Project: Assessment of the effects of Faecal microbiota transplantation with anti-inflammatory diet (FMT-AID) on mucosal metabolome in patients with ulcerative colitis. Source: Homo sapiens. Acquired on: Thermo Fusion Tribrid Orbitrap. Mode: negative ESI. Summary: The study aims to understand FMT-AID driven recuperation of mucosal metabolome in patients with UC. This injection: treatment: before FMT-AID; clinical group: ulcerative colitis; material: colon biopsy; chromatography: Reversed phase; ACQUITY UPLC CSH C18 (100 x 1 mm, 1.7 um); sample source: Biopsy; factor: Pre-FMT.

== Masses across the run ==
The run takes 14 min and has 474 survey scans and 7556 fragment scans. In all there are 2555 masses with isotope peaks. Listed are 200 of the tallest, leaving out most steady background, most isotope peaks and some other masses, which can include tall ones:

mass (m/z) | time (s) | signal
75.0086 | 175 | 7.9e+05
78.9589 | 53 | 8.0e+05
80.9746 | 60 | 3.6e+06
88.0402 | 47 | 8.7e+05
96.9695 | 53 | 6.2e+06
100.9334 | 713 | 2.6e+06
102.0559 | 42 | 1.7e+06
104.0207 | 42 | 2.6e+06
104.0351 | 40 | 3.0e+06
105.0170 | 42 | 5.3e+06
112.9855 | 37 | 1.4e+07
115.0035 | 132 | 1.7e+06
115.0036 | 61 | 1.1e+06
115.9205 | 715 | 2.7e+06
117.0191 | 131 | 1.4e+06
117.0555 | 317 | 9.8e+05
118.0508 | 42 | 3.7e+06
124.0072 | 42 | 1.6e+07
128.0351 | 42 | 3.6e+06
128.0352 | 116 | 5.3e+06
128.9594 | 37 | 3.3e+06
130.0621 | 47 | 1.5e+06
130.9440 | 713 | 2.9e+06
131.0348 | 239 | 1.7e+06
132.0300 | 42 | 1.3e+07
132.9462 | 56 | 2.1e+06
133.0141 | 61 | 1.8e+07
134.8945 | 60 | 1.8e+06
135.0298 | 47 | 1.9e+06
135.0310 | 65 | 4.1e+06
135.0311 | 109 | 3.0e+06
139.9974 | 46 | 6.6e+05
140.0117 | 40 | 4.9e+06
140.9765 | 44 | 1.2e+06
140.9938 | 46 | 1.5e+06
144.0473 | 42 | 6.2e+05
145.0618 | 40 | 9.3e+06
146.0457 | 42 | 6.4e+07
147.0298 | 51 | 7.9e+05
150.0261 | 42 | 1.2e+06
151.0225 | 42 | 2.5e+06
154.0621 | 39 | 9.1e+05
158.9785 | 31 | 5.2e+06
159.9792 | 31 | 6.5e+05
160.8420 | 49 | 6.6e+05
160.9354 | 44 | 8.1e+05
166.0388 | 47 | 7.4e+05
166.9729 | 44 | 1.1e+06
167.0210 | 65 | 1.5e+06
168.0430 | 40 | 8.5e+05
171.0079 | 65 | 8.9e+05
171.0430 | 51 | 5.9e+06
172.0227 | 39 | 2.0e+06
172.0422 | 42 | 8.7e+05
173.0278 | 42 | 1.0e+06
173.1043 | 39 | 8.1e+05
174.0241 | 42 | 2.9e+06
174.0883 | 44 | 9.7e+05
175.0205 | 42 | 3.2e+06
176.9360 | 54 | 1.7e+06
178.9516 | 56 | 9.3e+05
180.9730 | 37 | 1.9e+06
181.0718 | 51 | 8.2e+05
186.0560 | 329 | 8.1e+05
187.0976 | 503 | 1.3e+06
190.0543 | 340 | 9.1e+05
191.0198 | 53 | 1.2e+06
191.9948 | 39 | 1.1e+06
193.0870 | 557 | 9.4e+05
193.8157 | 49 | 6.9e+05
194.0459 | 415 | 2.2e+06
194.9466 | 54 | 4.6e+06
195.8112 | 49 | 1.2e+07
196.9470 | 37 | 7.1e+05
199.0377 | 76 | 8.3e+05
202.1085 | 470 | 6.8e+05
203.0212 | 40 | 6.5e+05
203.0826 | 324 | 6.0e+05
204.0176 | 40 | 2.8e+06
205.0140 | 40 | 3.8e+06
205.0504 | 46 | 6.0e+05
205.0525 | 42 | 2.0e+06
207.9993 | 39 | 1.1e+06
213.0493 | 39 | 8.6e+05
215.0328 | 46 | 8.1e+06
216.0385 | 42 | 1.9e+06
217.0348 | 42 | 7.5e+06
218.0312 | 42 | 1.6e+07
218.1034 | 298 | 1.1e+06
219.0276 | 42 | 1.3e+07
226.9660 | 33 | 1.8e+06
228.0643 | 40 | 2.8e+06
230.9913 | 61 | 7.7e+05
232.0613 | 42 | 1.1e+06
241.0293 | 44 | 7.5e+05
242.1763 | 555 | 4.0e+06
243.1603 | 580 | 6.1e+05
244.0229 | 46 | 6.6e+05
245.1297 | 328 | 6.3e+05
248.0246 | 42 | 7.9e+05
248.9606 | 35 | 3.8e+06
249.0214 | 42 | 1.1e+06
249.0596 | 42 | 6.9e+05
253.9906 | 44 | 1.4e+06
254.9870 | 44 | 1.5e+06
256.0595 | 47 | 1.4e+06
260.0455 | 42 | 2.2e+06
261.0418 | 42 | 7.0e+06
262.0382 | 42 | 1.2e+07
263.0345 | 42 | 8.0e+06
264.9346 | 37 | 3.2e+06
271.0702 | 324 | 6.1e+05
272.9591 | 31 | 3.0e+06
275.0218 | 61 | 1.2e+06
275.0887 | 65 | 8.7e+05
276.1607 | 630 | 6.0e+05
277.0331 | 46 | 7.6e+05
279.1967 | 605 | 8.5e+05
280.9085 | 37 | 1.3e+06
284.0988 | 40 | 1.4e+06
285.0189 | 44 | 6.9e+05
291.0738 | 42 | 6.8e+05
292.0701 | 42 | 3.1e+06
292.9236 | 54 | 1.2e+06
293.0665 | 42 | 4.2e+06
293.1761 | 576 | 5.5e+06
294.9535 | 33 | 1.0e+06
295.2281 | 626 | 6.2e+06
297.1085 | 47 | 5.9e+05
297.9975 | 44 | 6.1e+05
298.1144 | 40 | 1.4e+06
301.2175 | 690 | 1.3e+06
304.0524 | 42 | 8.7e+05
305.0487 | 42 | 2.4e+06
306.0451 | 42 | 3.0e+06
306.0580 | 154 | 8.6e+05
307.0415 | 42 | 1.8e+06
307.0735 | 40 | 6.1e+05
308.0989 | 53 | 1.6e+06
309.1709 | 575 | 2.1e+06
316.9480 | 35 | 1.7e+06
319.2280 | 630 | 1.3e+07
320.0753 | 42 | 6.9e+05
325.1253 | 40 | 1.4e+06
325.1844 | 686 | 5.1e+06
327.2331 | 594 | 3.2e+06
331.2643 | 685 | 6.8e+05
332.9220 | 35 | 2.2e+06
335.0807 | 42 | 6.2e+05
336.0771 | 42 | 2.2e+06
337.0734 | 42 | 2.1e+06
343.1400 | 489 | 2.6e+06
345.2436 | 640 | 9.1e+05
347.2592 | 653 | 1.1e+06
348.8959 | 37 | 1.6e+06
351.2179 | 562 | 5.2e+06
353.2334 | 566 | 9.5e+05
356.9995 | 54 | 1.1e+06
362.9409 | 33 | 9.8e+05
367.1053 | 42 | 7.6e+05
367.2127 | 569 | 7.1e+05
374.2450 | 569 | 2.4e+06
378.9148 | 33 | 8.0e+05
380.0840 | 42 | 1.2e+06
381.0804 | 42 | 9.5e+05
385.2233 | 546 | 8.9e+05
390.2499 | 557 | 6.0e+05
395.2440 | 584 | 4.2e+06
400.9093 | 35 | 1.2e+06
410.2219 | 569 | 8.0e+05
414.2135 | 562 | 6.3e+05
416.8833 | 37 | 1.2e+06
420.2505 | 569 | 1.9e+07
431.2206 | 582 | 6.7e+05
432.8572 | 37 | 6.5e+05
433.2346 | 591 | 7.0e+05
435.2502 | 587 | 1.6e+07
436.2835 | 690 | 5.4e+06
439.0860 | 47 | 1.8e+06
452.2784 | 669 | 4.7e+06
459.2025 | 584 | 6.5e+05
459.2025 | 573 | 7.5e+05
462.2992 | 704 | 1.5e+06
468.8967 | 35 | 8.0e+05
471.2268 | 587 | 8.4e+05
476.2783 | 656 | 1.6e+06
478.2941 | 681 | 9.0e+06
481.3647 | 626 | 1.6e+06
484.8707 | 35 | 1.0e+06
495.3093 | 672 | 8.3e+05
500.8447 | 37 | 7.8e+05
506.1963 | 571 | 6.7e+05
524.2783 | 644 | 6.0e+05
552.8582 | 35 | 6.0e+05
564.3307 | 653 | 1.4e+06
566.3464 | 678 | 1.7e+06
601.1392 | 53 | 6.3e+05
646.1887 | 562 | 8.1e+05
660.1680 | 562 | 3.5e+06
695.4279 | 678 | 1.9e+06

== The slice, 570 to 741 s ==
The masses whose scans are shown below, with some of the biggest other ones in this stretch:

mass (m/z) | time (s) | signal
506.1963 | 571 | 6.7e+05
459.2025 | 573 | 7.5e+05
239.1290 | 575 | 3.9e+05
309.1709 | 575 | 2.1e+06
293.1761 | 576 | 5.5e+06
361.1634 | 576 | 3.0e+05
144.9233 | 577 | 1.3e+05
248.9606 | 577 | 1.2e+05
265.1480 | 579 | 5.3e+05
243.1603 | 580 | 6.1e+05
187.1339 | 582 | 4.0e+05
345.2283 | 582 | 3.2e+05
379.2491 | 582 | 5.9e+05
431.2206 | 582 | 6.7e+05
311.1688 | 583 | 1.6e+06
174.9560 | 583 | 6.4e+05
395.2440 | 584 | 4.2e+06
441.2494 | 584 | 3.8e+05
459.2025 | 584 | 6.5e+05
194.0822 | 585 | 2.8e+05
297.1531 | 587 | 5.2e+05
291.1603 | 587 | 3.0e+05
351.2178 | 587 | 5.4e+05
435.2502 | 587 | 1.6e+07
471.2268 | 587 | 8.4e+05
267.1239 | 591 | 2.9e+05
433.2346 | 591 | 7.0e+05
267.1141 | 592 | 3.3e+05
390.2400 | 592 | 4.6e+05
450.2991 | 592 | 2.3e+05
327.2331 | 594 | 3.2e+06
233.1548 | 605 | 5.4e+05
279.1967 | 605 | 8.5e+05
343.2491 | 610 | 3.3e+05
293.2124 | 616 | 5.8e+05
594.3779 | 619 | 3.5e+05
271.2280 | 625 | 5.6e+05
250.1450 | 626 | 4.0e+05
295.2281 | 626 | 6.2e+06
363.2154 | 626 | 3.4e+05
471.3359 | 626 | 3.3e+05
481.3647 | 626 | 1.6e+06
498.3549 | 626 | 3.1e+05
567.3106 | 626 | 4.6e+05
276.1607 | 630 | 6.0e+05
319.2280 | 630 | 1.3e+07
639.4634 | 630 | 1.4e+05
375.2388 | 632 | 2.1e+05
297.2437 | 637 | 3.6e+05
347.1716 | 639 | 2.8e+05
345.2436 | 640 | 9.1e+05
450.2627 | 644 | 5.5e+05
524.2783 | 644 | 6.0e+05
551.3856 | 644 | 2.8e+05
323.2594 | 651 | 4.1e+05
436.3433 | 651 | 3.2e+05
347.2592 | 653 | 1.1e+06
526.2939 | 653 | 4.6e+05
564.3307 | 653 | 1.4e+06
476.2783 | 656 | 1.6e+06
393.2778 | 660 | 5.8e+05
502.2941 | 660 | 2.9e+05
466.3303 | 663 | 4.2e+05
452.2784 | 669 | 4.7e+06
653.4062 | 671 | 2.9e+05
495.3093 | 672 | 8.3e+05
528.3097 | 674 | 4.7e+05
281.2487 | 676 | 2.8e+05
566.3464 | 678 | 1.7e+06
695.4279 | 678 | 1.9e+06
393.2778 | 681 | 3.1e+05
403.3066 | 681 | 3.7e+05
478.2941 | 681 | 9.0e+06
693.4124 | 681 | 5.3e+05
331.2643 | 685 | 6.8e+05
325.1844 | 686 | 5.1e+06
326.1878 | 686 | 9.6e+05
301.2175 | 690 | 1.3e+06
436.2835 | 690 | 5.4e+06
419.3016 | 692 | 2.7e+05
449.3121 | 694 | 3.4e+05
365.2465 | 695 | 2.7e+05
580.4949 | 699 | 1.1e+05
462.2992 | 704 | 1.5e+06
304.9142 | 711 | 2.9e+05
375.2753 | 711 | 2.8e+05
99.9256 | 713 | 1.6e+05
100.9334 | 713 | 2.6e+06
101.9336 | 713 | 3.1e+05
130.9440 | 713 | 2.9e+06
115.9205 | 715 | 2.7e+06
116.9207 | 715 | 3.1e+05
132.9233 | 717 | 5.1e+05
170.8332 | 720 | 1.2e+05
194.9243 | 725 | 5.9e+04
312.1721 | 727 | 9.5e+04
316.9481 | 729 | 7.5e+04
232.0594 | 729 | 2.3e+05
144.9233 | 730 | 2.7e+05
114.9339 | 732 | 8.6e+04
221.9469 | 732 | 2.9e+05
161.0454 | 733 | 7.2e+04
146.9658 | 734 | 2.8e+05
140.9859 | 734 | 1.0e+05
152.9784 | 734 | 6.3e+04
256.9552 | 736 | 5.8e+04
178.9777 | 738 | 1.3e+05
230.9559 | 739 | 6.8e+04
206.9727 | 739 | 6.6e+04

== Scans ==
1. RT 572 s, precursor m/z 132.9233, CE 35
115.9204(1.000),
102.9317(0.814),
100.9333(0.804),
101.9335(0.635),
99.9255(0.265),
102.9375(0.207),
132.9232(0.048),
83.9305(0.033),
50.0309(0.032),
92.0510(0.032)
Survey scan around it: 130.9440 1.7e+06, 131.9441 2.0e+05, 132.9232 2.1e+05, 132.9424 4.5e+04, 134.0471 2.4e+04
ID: Likely inorganic or metal-containing ion. Estimated probability 0.80.

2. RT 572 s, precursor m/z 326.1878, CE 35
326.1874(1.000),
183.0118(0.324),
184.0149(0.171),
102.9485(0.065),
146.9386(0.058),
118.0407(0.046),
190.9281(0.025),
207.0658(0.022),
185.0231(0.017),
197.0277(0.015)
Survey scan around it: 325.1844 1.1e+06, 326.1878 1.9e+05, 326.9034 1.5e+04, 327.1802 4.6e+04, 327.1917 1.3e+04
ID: Ion formula C18H29O3S-; adduct and structure open. The selected precursor is its M+1 isotope peak.

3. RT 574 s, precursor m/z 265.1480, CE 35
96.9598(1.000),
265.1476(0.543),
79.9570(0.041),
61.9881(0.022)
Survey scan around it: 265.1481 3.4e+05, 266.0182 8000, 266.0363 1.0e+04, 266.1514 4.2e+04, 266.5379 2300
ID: [M-H]- of C12H26O4S; probably Dodecyl sulfate, CCCCCCCCCCCCOS(=O)(=O)O or a near isomer. Estimated probability 0.73. Class: Organic sulfuric acids and derivatives.

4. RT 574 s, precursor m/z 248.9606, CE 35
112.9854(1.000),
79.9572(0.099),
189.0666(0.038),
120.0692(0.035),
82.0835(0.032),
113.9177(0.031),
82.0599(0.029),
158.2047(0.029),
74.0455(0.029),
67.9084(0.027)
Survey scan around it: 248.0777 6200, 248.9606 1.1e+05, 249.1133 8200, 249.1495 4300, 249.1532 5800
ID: Likely inorganic or metal-containing ion. Estimated probability 0.65.

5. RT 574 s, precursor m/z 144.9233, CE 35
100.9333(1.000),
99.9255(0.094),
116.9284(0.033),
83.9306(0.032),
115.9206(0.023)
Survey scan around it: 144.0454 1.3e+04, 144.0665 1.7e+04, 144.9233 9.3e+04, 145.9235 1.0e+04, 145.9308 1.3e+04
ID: Likely inorganic or metal-containing ion. Estimated probability 0.80.

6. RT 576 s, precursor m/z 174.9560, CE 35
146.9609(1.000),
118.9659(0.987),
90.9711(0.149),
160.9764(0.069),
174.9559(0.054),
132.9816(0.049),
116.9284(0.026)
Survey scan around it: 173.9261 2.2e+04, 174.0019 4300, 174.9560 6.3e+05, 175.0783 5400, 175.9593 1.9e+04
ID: Reads as calcium adduct ion (CaC3H3O6-). Estimated probability 0.89.

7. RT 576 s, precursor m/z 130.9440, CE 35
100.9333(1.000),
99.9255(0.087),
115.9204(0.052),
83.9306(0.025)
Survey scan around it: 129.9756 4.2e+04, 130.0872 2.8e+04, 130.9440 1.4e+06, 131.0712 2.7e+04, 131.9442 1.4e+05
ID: Likely inorganic or metal-containing ion. Estimated probability 0.80.

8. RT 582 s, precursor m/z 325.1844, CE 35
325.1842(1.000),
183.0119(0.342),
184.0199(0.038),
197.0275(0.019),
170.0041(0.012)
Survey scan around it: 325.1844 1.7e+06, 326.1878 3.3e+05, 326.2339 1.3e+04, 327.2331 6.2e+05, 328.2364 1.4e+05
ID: Fragments: 197.0275 C9H9O3S-, 183.0119 C8H7O3S-. Ion formula C18H29O3S-; adduct and structure open. Estimated probability 1.00. Class: Benzene and substituted derivatives.

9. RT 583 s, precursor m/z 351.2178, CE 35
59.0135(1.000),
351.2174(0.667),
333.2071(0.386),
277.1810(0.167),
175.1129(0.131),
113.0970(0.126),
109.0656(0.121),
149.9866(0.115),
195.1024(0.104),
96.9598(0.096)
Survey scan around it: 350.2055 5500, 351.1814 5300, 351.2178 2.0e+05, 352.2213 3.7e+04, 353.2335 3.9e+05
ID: Ion formula C20H31O5-; adduct and structure open. Estimated probability 1.00.

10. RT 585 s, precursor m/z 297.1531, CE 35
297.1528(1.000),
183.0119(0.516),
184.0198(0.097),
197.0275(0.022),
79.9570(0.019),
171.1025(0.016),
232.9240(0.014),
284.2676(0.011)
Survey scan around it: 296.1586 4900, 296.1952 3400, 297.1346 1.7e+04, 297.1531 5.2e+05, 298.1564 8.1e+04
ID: Ion formula C16H25O3S-; adduct and structure open. Estimated probability 1.00. Class: Benzene and substituted derivatives.

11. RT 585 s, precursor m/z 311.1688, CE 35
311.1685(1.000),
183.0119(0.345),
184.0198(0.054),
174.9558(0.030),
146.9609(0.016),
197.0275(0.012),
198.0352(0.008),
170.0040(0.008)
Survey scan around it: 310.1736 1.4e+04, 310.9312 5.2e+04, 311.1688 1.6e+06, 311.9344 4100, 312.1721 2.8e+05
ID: Ion formula C17H27O3S-; adduct and structure open. Estimated probability 1.00. Class: Benzene and substituted derivatives.

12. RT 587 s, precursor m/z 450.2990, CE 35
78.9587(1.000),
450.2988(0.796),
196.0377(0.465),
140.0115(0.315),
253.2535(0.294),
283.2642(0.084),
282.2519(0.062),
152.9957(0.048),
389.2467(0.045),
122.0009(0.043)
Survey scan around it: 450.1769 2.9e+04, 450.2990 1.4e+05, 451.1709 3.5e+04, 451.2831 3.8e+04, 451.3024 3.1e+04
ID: Ion formula C22H45NO6P-; adduct and structure open. Estimated probability 1.00. Class: Glycerophospholipids.

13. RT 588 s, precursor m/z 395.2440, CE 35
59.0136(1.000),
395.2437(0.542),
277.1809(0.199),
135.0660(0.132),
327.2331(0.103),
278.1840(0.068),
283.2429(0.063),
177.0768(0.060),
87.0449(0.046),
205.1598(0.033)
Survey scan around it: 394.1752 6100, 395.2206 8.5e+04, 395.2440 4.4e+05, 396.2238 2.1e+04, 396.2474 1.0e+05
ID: Assigned product ions: 277.1809 C17H25O3-, 59.0136 C2H3O2-. Ion formula C22H35O6-; adduct and structure open. Estimated probability 1.00.

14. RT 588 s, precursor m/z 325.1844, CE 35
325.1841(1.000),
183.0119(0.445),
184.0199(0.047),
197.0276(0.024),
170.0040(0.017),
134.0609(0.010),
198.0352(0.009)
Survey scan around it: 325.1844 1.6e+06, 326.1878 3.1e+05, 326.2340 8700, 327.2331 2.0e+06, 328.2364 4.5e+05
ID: Peaks explained: 197.0276 C9H9O3S-, 183.0119 C8H7O3S-. Ion formula C18H29O3S-; adduct and structure open. Estimated probability 1.00. Class: Benzene and substituted derivatives.

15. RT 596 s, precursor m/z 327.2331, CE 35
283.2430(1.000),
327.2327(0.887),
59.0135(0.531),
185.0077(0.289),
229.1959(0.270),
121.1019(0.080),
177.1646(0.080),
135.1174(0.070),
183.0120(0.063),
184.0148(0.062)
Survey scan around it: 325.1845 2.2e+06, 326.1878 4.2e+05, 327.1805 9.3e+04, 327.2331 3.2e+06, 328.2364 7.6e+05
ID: Ion formula C22H31O2-; adduct and structure open. Estimated probability 1.00. Class: Fatty Acyls.

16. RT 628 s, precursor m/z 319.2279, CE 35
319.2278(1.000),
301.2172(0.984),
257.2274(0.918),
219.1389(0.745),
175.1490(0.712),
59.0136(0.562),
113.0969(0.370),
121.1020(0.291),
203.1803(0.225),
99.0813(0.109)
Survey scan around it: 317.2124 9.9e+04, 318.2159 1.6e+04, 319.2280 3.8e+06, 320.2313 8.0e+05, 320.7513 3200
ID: Losses: H2O (water) to 301.2172. Characteristic ions: 59.0136 acetate or sugar cross-ring ion. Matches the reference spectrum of FA 20:4;O: C20H32O3, ion [M-H]-. (fatty acid)

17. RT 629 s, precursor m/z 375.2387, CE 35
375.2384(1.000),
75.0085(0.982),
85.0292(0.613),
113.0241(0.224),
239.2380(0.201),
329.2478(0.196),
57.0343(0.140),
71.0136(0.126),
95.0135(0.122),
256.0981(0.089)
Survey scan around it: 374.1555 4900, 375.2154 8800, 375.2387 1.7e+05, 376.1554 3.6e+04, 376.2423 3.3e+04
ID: Ion formula C19H35O7-; adduct and structure open. Estimated probability 1.00.

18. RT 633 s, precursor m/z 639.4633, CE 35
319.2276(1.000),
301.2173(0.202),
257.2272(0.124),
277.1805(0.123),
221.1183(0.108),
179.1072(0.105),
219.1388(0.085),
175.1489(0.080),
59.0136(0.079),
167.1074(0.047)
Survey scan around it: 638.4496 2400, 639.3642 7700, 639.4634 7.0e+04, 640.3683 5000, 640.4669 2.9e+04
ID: Comes out with scan 16, and the two masses fit one molecule, C20H32O3, as [M-H]- there and [2M-H]- here. That would make the ion C40H63O6-.

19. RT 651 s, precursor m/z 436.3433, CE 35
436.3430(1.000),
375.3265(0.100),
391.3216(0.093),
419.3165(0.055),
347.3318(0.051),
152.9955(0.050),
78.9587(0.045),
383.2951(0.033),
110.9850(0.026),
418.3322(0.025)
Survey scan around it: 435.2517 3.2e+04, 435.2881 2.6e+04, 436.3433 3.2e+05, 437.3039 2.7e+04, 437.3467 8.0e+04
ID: Assigned ions: 391.3216 C25H43O3-, 375.3265 C25H43O2-. Ion formula C26H46NO4-; adduct and structure open. Estimated probability 0.95.

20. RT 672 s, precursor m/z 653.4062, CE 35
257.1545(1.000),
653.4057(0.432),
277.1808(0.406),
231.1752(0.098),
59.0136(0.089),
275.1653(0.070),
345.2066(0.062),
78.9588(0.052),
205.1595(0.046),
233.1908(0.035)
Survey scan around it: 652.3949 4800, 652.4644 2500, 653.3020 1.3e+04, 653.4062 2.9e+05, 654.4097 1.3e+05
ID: Likely formula C39H58O8 ([M-H]-, ion C39H57O8-). Estimated probability 0.81.
Chance of each structure for C39H58O8 [M-H]-: CC(C)(C)c1cc(C=CC(=O)OCC(CO)(CO)COC(=O)CCc2cc(C(C)(C)C)c(O)c(C(C)(C)C)c2)cc(C(C)(C)C)c1O (in silico): 0.21; other: 0.79

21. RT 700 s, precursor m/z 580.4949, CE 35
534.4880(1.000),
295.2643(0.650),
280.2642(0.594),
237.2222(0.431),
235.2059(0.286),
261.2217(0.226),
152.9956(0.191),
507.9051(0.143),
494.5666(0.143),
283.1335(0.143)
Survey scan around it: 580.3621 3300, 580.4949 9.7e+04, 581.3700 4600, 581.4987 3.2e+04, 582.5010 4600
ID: Assigned ions: 534.4880 C34H64NO3-, 295.2643 C19H35O2-. Ion formula C35H66NO5-; adduct and structure open. Estimated probability 1.00.

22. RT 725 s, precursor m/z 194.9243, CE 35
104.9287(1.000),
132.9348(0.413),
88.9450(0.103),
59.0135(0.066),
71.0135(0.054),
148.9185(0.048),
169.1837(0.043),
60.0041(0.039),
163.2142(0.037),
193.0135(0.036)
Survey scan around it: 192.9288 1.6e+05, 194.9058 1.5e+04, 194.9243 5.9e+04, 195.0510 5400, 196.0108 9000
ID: Likely inorganic or metal-containing ion. Estimated probability 0.80.

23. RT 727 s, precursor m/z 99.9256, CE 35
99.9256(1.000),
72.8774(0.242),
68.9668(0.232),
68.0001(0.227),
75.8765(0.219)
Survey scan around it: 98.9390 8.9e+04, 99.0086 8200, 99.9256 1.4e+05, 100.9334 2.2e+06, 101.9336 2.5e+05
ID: Likely inorganic or metal-containing ion. Estimated probability 0.65.

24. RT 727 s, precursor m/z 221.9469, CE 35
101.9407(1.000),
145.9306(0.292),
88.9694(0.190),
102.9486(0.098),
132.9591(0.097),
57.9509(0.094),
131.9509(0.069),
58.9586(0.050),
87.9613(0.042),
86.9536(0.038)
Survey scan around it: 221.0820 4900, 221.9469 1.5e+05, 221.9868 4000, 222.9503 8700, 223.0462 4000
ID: Likely inorganic or metal-containing ion. Estimated probability 0.80.

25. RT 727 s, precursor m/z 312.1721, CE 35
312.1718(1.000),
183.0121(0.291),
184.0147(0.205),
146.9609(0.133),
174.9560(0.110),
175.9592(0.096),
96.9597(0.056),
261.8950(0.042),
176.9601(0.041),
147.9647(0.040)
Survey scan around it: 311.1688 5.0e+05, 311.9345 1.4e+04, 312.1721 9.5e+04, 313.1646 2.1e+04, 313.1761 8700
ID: Ion formula C17H27O3S-; adduct and structure open. The selected precursor is its M+1 isotope peak.

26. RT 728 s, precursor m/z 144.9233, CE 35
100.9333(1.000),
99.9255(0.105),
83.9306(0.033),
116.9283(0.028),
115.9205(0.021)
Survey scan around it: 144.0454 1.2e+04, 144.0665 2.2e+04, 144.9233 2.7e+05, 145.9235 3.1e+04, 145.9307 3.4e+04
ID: Likely inorganic or metal-containing ion. Estimated probability 0.80.

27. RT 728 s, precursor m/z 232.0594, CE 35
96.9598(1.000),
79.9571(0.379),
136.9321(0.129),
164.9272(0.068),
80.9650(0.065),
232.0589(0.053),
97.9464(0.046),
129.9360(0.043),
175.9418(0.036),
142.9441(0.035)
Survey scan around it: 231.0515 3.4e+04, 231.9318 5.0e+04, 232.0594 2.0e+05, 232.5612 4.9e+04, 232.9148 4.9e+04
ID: Likely multiply charged ion. Another ion of the same compound would help confirm this. Estimated probability 0.90.

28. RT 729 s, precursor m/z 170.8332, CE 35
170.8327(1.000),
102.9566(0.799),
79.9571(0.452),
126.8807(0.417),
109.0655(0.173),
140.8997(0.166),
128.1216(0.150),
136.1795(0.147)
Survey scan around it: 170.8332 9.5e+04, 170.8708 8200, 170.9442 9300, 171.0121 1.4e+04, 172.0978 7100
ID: Likely inorganic or metal-containing ion. This scan alone may not settle the call. Estimated probability 0.78.

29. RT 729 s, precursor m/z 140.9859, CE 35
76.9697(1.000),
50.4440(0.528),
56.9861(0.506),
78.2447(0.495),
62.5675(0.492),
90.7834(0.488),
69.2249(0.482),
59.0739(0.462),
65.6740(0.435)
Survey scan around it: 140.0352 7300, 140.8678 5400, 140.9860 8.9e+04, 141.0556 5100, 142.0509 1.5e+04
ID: Likely inorganic or metal-containing ion. This scan alone may not settle the call. Estimated probability 0.78.

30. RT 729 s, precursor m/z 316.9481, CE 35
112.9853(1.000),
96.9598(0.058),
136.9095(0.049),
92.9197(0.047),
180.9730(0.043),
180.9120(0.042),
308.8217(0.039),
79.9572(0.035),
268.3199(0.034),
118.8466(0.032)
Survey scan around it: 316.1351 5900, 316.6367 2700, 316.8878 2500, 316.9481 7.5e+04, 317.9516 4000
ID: Likely inorganic or metal-containing ion. Estimated probability 0.80.

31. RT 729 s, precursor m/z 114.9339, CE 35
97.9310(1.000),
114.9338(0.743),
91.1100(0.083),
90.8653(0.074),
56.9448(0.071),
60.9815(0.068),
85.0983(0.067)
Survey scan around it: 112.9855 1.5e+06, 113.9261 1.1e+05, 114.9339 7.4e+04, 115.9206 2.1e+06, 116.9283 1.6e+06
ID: Likely inorganic or metal-containing ion. Estimated probability 0.65.

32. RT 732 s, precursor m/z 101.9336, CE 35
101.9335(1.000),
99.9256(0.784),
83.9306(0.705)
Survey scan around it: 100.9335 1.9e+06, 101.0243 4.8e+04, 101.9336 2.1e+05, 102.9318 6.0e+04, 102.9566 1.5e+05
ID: Likely inorganic or metal-containing ion. This scan alone may not settle the call. Estimated probability 0.78.

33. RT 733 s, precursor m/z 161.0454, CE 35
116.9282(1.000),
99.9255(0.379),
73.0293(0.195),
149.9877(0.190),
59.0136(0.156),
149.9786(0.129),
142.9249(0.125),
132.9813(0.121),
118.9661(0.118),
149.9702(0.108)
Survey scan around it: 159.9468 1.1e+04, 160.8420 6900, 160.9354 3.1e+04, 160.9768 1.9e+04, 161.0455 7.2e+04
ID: Likely inorganic or metal-containing ion. Estimated probability 0.80.

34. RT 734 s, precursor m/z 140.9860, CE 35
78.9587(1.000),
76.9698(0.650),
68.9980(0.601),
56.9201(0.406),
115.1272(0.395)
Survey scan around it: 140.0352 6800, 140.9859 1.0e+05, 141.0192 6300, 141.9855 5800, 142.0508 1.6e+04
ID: Likely inorganic or metal-containing ion. Estimated probability 0.80.

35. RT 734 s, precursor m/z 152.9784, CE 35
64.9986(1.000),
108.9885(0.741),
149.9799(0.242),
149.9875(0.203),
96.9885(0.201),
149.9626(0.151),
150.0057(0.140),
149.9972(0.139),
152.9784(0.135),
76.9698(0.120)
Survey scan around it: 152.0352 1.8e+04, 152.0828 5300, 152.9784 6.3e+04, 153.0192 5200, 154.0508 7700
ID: Likely inorganic or metal-containing ion. This scan alone may not settle the call. Estimated probability 0.78.

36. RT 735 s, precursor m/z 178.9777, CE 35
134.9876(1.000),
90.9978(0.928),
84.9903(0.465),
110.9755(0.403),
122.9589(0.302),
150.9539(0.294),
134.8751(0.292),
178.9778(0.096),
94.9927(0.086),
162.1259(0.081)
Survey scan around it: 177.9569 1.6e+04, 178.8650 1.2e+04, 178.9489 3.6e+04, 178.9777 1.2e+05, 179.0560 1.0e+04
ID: Likely inorganic or metal-containing ion. Estimated probability 0.80.

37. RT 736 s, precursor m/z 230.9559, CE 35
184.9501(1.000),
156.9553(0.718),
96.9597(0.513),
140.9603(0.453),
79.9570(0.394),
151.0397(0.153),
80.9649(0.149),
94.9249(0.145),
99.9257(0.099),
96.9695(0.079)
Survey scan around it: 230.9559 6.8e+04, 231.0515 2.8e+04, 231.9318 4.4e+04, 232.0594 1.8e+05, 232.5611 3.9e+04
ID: Likely inorganic or metal-containing ion. Estimated probability 0.80.

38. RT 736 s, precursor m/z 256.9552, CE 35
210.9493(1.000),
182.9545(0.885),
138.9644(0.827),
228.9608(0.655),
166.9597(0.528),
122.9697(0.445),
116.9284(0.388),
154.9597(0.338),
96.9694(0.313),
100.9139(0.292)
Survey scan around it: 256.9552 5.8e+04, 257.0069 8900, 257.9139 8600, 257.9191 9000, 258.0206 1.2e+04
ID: Likely inorganic or metal-containing ion. Estimated probability 0.80.

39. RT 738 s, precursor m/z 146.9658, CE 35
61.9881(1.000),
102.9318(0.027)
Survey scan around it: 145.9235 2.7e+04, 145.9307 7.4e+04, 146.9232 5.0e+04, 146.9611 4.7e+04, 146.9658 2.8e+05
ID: Likely inorganic or metal-containing ion. This scan alone may not settle the call. Estimated probability 0.78.

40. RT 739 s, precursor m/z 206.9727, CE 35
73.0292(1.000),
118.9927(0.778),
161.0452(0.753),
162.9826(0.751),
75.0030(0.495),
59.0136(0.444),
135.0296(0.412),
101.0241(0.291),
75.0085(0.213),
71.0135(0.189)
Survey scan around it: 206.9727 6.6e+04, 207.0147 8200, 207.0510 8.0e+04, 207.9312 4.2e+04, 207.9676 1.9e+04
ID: Precursor loses CO2 to 162.9826. The spectrum may be mixed.

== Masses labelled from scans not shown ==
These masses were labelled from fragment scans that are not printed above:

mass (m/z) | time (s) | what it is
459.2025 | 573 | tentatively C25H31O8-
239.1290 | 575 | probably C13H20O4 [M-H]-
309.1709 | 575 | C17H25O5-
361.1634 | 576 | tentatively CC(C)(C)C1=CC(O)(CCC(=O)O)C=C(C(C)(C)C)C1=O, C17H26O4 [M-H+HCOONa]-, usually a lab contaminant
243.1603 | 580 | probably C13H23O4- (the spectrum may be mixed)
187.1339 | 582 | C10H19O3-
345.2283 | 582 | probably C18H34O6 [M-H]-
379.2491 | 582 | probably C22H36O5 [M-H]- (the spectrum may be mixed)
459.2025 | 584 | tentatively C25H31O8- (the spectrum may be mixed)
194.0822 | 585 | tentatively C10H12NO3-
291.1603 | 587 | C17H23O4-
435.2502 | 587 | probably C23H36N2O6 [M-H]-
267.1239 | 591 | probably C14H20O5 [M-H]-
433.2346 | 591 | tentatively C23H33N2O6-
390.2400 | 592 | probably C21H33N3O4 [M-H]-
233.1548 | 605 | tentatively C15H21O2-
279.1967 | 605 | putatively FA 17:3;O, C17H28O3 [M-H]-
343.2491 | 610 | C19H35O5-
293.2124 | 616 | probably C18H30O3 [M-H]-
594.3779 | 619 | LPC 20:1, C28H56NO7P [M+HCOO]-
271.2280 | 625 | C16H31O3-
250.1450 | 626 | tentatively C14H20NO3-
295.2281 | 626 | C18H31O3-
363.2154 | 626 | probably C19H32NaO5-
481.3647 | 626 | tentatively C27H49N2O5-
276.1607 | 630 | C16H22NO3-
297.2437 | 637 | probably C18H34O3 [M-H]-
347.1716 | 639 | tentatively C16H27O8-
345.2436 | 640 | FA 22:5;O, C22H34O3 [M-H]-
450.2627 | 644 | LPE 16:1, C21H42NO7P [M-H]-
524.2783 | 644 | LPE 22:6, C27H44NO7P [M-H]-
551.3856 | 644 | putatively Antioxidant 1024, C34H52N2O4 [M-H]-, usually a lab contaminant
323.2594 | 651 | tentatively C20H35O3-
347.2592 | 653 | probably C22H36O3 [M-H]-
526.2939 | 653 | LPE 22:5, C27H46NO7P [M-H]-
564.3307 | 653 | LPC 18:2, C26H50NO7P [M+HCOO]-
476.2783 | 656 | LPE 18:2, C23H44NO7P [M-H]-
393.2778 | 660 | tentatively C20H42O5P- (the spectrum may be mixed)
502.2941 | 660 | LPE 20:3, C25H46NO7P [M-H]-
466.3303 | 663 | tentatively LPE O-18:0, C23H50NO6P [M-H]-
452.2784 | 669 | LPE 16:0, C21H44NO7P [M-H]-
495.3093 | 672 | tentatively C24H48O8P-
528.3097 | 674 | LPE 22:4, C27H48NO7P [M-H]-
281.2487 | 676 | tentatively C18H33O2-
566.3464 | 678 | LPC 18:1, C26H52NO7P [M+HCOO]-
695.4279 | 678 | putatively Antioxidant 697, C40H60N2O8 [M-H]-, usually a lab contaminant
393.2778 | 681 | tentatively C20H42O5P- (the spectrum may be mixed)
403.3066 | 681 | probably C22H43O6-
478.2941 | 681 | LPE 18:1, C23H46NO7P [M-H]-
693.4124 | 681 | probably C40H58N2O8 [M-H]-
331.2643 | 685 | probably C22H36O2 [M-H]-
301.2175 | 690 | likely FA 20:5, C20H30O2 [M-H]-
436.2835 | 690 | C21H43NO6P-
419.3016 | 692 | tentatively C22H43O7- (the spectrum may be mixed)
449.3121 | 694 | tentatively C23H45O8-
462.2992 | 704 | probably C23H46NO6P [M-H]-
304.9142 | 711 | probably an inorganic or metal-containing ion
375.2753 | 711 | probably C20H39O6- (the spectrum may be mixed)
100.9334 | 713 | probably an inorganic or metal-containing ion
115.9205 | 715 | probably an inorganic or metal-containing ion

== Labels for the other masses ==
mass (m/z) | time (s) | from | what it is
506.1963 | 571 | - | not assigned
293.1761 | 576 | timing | probably [M-H]- of the molecule that gives 361.1634 (tentatively CC(C)(C)C1=CC(O)(CCC(=O)O)C=C(C(C)(C)C)C1=O), usually a lab contaminant
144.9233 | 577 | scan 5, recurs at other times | probably an inorganic or metal-containing ion (perhaps background, or a peak's tail)
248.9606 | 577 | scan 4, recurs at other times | probably an inorganic or metal-containing ion (perhaps background, or a peak's tail)
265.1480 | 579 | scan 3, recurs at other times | likely Dodecyl sulfate or an isomer, C12H26O4S [M-H]-, usually a lab contaminant (perhaps background, or a peak's tail)
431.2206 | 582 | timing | probably [M+Cl]- of the molecule that gives 395.2440 (C22H36O6)
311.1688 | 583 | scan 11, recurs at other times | C17H27O3S- (perhaps background, or a peak's tail)
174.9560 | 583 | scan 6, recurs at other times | probably a calcium adduct ion (perhaps background, or a peak's tail)
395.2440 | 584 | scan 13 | C22H35O6-, which with 441.2494 and 431.2206 fits [M-H]- of C22H36O6
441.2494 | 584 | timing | probably [M+HCOO]- of the molecule that gives 395.2440 (C22H36O6)
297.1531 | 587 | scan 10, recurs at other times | C16H25O3S- (perhaps background, or a peak's tail)
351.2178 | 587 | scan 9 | C20H31O5-
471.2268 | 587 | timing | probably [M+Cl]- of the molecule that gives 435.2502 (C23H36N2O6)
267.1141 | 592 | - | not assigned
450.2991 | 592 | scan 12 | C22H45NO6P-
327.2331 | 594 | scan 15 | C22H31O2-
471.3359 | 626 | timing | probably [M+Cl]- of the molecule that gives 481.3647 (tentatively C26H48N2O3)
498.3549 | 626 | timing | probably [M+NO3]- of the molecule that gives 481.3647 (tentatively C26H48N2O3)
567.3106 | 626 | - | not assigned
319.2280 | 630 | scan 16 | putatively FA 20:4;O, C20H32O3 [M-H]-
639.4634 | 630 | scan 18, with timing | probably [2M-H]- of the molecule that gives 319.2280 (putatively FA 20:4;O)
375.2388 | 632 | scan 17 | C19H35O7-
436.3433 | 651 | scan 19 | C26H46NO4-
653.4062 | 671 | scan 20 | probably C39H58O8 [M-H]-
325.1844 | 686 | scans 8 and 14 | C18H29O3S-
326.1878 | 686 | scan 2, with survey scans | probably an isotope peak of 325.1844
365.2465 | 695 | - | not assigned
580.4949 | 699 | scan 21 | C35H66NO5-
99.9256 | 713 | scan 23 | probably an inorganic or metal-containing ion
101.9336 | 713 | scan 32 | probably an inorganic or metal-containing ion
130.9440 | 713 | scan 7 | probably an inorganic or metal-containing ion
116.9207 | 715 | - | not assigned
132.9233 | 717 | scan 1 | probably an inorganic or metal-containing ion
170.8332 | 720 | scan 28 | probably an inorganic or metal-containing ion
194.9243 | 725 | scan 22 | probably an inorganic or metal-containing ion
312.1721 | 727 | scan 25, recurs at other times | perhaps an isotope peak of C17H27O3S- (perhaps background, or a peak's tail)
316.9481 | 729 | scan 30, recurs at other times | probably an inorganic or metal-containing ion (perhaps background, or a peak's tail)
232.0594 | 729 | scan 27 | probably a multiply charged ion
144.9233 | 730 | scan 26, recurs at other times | probably an inorganic or metal-containing ion (perhaps background, or a peak's tail)
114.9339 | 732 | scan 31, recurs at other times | probably an inorganic or metal-containing ion (perhaps background, or a peak's tail)
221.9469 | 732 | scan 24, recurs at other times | probably an inorganic or metal-containing ion (perhaps background, or a peak's tail)
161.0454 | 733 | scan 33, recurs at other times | probably an inorganic or metal-containing ion (perhaps background, or a peak's tail)
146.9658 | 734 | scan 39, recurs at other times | probably an inorganic or metal-containing ion (perhaps background, or a peak's tail)
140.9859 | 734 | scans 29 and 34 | probably an inorganic or metal-containing ion
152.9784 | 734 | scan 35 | probably an inorganic or metal-containing ion
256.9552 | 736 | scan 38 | probably an inorganic or metal-containing ion
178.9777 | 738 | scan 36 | probably an inorganic or metal-containing ion
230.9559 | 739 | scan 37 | probably an inorganic or metal-containing ion
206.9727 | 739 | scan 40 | not assigned

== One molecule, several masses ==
- At 576 s, 2 masses probably come from one molecule, tentatively CC(C)(C)C1=CC(O)(CCC(=O)O)C=C(C(C)(C)C)C1=O (C17H26O4), usually a lab contaminant: 361.1634 [M-H+HCOONa]- and 293.1761 [M-H]-.
- At 584 s, 3 masses probably come from one molecule, C22H36O6: 395.2440 [M-H]-, 441.2494 [M+HCOO]- and 431.2206 [M+Cl]-.
- At 587 s, 2 masses probably come from one molecule, C23H36N2O6: 435.2502 [M-H]- and 471.2268 [M+Cl]-.
- At 626 s, 3 masses probably come from one molecule, C26H48N2O3: 481.3647 [M+HCOO]-, 471.3359 [M+Cl]- and 498.3549 [M+NO3]-.
- At 630 s, 2 masses probably come from one molecule, putatively FA 20:4;O (C20H32O3): 319.2280 [M-H]- and 639.4634 [2M-H]-.